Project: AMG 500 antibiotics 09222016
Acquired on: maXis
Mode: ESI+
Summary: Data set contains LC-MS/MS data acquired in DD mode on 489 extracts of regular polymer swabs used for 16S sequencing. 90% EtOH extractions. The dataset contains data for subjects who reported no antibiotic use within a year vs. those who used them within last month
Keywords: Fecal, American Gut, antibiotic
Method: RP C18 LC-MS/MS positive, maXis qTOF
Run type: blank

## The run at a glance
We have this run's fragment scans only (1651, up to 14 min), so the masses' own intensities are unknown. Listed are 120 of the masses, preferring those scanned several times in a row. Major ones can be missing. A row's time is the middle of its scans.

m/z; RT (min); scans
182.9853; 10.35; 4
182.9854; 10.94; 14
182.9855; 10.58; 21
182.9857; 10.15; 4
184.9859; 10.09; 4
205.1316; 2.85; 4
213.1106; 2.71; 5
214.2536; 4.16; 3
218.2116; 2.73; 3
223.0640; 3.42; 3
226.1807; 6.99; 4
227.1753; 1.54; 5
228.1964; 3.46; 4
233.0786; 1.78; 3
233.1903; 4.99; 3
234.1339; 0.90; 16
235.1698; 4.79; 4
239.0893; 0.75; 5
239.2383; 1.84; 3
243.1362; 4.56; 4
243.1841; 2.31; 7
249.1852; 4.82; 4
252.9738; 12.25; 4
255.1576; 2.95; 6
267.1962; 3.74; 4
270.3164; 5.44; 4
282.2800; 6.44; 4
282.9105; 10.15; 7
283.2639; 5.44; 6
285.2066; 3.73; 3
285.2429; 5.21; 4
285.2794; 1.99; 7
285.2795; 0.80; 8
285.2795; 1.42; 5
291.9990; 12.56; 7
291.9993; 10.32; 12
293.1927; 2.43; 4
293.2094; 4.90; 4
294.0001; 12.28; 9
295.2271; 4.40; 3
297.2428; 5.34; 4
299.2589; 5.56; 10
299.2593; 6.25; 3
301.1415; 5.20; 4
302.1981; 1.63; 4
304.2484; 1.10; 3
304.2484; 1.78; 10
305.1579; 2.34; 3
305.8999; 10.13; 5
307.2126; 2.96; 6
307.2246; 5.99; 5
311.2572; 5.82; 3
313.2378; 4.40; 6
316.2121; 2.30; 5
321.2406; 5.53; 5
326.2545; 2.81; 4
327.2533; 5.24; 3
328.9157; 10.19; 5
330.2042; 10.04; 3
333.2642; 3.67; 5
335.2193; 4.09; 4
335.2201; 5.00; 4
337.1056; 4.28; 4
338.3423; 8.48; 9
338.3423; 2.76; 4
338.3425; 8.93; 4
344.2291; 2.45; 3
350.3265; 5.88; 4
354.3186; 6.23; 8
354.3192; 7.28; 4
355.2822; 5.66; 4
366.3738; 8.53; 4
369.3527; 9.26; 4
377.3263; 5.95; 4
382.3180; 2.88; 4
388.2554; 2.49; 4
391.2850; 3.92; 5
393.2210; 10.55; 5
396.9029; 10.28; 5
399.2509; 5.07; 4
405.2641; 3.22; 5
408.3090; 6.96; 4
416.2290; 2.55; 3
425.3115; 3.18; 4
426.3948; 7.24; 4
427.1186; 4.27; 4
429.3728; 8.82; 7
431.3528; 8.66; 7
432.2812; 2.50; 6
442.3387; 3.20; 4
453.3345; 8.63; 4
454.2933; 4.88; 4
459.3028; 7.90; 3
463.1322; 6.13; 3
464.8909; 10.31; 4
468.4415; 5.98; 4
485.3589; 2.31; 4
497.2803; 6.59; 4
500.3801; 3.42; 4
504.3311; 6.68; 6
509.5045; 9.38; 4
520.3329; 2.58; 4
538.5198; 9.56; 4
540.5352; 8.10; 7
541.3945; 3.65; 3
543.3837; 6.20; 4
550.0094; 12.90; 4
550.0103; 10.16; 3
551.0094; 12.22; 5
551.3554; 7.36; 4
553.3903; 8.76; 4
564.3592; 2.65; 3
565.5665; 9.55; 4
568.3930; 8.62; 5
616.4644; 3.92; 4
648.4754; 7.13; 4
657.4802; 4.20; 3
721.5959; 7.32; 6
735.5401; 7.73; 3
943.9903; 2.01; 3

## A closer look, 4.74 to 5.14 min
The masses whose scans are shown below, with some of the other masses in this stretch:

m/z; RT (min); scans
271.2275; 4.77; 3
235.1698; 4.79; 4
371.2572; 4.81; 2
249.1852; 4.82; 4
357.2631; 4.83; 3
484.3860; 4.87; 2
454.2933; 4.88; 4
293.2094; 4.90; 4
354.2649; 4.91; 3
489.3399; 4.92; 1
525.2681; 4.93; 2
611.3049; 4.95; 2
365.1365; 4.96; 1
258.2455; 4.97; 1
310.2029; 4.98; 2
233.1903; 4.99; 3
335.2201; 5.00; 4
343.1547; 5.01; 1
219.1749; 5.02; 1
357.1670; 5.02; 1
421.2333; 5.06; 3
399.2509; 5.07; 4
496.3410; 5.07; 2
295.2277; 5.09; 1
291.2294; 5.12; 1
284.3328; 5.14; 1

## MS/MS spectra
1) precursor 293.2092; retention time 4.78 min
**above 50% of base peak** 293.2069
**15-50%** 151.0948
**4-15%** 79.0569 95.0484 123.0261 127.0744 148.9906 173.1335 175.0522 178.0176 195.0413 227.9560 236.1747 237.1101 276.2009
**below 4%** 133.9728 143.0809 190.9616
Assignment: Tentative composition C16H30NaO3+. This ion alone may not settle the call.

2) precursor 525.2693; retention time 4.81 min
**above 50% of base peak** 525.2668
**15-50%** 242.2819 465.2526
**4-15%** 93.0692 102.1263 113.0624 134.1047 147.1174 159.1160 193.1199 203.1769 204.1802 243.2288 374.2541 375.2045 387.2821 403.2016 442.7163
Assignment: Small ions: 147.1174 C11H15+, 93.0692 C7H9+.

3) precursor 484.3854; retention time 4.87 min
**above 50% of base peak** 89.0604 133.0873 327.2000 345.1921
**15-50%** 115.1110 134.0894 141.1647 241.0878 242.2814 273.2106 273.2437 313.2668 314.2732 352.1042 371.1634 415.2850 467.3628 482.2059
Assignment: Tentative composition C24H54NO8+. Much of the strong signal is not assigned to this ion.

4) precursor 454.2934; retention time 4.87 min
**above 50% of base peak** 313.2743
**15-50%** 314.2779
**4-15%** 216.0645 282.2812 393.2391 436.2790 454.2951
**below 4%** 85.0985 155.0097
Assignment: Level 3: LPE 16:0 | C21H44NO7P | [M+H]+.
Assigned peaks:
454.2951: C21H45NO7P+ precursor
393.2391: C19H38O6P+ (C2H7NO lost)
313.2743: C19H37O3+ (C2H8NO4P lost)

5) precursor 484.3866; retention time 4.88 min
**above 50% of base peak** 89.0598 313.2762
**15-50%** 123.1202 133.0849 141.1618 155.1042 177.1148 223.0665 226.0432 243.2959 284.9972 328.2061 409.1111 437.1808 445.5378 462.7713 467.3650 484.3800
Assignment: Small ions: 89.0598 C4H9O2+. Commonly read as 89.0598 (polyethylene glycol unit), though other structures fit.

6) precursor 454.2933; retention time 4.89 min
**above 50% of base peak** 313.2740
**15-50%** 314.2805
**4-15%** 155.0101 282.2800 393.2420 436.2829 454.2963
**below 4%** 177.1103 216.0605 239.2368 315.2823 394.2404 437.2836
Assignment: Level 3: LPE 16:0 | C21H44NO7P | [M+H]+.
Assigned peaks:
454.2963: C21H45NO7P+ precursor
436.2829: C21H43NO6P+ (H2O lost)
393.2420: C19H38O6P+ (C2H7NO lost)
313.2740: C19H37O3+ (C2H8NO4P lost)
282.2800: C18H36NO+ (C3H9O6P lost)
155.0101: C3H8O5P+

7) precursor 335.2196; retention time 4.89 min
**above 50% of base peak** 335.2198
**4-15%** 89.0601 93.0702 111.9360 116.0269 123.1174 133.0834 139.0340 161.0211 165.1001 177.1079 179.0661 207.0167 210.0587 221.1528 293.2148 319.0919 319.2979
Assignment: Tentative composition C18H32NaO4+. This ion alone may not settle the call.

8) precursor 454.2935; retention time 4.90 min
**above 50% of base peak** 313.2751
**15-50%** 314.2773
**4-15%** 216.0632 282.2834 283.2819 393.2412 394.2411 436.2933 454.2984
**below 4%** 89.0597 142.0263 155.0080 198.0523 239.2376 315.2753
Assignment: lysophosphatidylethanolamine; LPE 16:0; C21H44NO7P; [M+H]+. The spectrum gives chain length, not branching or attachment site.
Assigned peaks:
393.2412: C19H38O6P+ (C2H7NO lost)
313.2751: C19H37O3+ (C2H8NO4P lost)
216.0632: C5H15NO6P+

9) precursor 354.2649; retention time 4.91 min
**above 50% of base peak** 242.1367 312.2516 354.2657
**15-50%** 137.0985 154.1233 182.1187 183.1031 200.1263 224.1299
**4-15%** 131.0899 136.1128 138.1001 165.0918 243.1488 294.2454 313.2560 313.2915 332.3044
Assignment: Ion formula C20H36NO4+; adduct and structure open. A better scan would help confirm this.

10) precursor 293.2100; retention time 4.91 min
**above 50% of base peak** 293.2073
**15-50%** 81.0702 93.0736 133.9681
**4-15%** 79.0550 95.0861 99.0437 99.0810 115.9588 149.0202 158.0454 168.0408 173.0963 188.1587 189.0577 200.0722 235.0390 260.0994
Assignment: Tentative composition C16H30NaO3+. This ion alone may not settle the call.

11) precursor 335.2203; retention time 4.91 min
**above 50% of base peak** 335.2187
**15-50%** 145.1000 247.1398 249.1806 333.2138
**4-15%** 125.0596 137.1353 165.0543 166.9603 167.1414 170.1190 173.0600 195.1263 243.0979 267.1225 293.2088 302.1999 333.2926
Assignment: Tentative composition C18H32NaO4+. This ion alone may not settle the call.

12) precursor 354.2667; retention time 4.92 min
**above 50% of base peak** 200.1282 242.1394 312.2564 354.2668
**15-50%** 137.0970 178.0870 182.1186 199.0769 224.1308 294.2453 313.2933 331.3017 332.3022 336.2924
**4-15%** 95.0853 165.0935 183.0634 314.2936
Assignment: Neutral losses: C2H2O to 312.2564, C2H4O2 to 294.2453. Small ions: 137.0970 C9H13O+, 95.0853 C7H11+.

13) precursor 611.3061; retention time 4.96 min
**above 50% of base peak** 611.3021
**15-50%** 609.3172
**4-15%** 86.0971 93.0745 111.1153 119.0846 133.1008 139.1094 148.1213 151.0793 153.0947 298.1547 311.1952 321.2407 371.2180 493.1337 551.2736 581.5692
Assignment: Small ions: 133.1008 C10H13+, 86.0971 C5H12N+. Commonly read as 86.0971 (leucine or isoleucine immonium), though other structures fit.

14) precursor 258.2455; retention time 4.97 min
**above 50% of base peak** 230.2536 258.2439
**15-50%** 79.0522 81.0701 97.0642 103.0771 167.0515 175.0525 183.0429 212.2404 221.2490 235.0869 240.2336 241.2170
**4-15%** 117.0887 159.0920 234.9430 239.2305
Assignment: Neutral losses: CH2O2 to 212.2404.

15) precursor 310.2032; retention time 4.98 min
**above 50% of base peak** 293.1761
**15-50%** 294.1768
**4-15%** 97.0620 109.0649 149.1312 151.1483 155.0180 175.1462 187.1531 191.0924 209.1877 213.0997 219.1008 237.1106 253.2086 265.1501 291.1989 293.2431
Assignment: Tentative composition C17H28NO4+.
Assigned peaks:
293.1761: C17H25O4+ (NH3 lost)
237.1106: C13H17O4+ (C4H11N lost)
151.1483: C11H19+ (C6H9NO4 lost)
109.0649: C7H9O+

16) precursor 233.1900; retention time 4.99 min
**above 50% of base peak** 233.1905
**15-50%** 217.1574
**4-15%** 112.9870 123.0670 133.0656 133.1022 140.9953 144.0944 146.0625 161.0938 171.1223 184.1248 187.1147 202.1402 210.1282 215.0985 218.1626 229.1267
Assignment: Ion C16H25O+, likely [M+H]+ of C16H24O; structure open.

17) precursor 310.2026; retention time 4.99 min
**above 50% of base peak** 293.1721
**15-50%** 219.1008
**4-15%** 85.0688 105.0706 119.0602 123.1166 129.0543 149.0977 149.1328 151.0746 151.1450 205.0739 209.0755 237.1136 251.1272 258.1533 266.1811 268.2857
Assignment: Tentative composition C17H28NO4+.

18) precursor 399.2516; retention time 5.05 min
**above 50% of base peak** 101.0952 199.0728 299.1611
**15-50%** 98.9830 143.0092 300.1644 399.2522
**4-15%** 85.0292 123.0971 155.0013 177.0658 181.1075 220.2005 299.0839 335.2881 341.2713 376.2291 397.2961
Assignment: [M+H]+ of C18H39O7P, probably Tri(butoxyethyl)phosphate, CCCCOCCOP(=O)(OCCOCCCC)OCCOCCCC. A better scan would help confirm this.
Assigned peaks:
399.2522: C18H40O7P+ precursor
299.1611: C12H28O6P+ (piece *OP(=O)(OCCOCCCC)OCCOCCCC)
199.0728: C6H16O5P+
101.0952: C6H13O+ (piece *CCOCCCC)
85.0292: C4H5O2+
Possible structures for C18H39O7P [M+H]+ (probability):
Tri(butoxyethyl)phosphate, CCCCOCCOP(=O)(OCCOCCCC)OCCOCCCC, p=0.85
not listed, p=0.15

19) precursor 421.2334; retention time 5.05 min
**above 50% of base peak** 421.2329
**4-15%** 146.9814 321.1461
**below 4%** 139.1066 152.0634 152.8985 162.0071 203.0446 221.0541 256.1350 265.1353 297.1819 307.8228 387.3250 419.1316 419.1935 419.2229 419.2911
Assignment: Comes out with scan 18, and together they fit one molecule, C18H39O7P, as [M+H]+ there and [M+Na]+ here. So this ion is probably C18H39NaO7P+.

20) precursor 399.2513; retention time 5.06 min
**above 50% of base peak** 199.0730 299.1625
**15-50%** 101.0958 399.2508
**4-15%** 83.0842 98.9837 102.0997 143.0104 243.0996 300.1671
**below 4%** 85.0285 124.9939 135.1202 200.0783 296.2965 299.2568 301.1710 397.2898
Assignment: Formula C18H39O7P, ion [M+H]+. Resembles Tri(butoxyethyl)phosphate (CCCCOCCOP(=O)(OCCOCCCC)OCCOCCCC) but not peak for peak; possibly an isomer.
Assigned peaks:
399.2508: C18H40O7P+ precursor
299.1625: C12H28O6P+ (C6H12O lost)
243.0996: C8H20O6P+ (C10H20O lost)
199.0730: C6H16O5P+
143.0104: C2H8O5P+
101.0958: C6H13O+
98.9837: H4O4P+

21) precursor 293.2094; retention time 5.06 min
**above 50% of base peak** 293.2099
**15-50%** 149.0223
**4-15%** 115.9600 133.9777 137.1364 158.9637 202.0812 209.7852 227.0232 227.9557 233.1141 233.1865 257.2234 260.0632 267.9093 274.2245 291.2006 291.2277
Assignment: Tentative composition C16H30NaO3+. This ion alone may not settle the call.

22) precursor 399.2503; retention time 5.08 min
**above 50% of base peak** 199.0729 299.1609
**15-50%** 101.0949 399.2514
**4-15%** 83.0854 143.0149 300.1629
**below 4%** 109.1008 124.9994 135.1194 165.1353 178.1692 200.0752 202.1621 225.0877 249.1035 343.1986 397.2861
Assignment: Likely Tri(butoxyethyl)phosphate, CCCCOCCOP(=O)(OCCOCCCC)OCCOCCCC or a close isomer (C18H39O7P, [M+H]+).
Assigned peaks:
399.2514: C18H40O7P+ precursor
299.1609: C12H28O6P+ (C6H12O lost)
199.0729: C6H16O5P+
83.0854: C6H11+
Possible structures for C18H39O7P [M+H]+ (probability):
Tri(butoxyethyl)phosphate, CCCCOCCOP(=O)(OCCOCCCC)OCCOCCCC, p=0.44
not listed, p=0.56

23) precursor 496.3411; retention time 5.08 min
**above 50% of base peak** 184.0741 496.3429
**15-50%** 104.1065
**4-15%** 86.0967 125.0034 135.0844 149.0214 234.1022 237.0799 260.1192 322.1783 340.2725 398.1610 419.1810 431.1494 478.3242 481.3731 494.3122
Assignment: Lipid: LPC 16:0 (C24H50NO7P, [M+H]+).
Assigned peaks:
496.3429: C24H51NO7P+ precursor
322.1783: C14H29NO5P+ (C10H22O2 lost)
184.0741: C5H15NO4P+
104.1065: C5H14NO+
86.0967: C5H12N+

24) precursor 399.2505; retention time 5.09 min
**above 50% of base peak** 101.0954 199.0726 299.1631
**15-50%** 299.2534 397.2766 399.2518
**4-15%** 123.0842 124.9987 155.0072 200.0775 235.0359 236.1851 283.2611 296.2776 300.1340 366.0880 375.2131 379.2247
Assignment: Tentatively Tri(butoxyethyl)phosphate, CCCCOCCOP(=O)(OCCOCCCC)OCCOCCCC (C18H39O7P, [M+H]+).
Assigned peaks:
399.2518: C18H40O7P+ precursor
299.1631: C12H28O6P+ (C6H12O lost)
199.0726: C6H16O5P+
124.9987: C2H6O4P+
101.0954: C6H13O+
Possible structures for C18H39O7P [M+H]+ (probability):
Tri(butoxyethyl)phosphate, CCCCOCCOP(=O)(OCCOCCCC)OCCOCCCC, p=0.66
tris[1-(2-methylpropoxy)ethyl] phosphate, CC(C)COC(C)OP(=O)(OC(C)OCC(C)C)OC(C)OCC(C)C, p=0.06
not listed, p=0.28

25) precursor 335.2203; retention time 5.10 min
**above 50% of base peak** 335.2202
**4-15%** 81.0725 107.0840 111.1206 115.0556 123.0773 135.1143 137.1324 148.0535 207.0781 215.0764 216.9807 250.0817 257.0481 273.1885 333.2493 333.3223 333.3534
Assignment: Tentative composition C18H32NaO4+. This ion alone may not settle the call.

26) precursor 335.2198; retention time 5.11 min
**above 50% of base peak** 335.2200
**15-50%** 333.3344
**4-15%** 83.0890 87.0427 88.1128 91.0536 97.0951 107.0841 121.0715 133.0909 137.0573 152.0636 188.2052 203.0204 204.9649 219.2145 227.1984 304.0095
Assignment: Tentative composition C18H32NaO4+. This ion alone may not settle the call.

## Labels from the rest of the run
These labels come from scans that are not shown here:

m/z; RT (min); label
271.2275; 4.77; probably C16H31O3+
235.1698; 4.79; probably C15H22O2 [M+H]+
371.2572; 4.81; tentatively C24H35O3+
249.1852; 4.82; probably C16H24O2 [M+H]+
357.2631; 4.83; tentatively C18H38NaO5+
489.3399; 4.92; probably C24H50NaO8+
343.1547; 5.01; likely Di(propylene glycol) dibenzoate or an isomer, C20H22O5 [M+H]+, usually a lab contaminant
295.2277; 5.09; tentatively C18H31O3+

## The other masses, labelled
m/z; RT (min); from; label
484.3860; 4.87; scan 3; tentatively C24H54NO8+ (the spectrum may be mixed)
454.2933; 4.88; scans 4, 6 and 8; LPE 16:0, C21H44NO7P [M+H]+
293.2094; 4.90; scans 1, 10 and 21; tentatively C16H30NaO3+
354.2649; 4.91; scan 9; probably C20H36NO4+
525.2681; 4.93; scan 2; unknown
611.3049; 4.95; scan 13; unknown
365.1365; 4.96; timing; probably [M+Na]+ of the molecule that gives 343.1547 (likely Di(propylene glycol) dibenzoate or an isomer), usually a lab contaminant
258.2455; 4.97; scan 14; unknown
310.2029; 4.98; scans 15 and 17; tentatively C17H28NO4+
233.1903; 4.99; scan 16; probably C16H24O [M+H]+
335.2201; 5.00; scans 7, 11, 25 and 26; tentatively C18H32NaO4+
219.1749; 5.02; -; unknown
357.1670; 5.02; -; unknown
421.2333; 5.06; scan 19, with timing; probably [M+Na]+ of the molecule that gives 399.2509 (likely Tri(butoxyethyl)phosphate), usually a lab contaminant
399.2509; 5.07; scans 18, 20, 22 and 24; likely Tri(butoxyethyl)phosphate, C18H39O7P [M+H]+, usually a lab contaminant
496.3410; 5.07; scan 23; LPC 16:0, C24H50NO7P [M+H]+
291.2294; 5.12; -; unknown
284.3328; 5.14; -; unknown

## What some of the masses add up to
- At 5.01 min, 2 masses probably come from one molecule, likely Di(propylene glycol) dibenzoate or an isomer (C20H22O5), usually a lab contaminant: 343.1547 [M+H]+ and 365.1365 [M+Na]+.
- At 5.07 min, 2 masses probably come from one molecule, likely Tri(butoxyethyl)phosphate (C18H39O7P), usually a lab contaminant: 399.2509 [M+H]+ and 421.2333 [M+Na]+.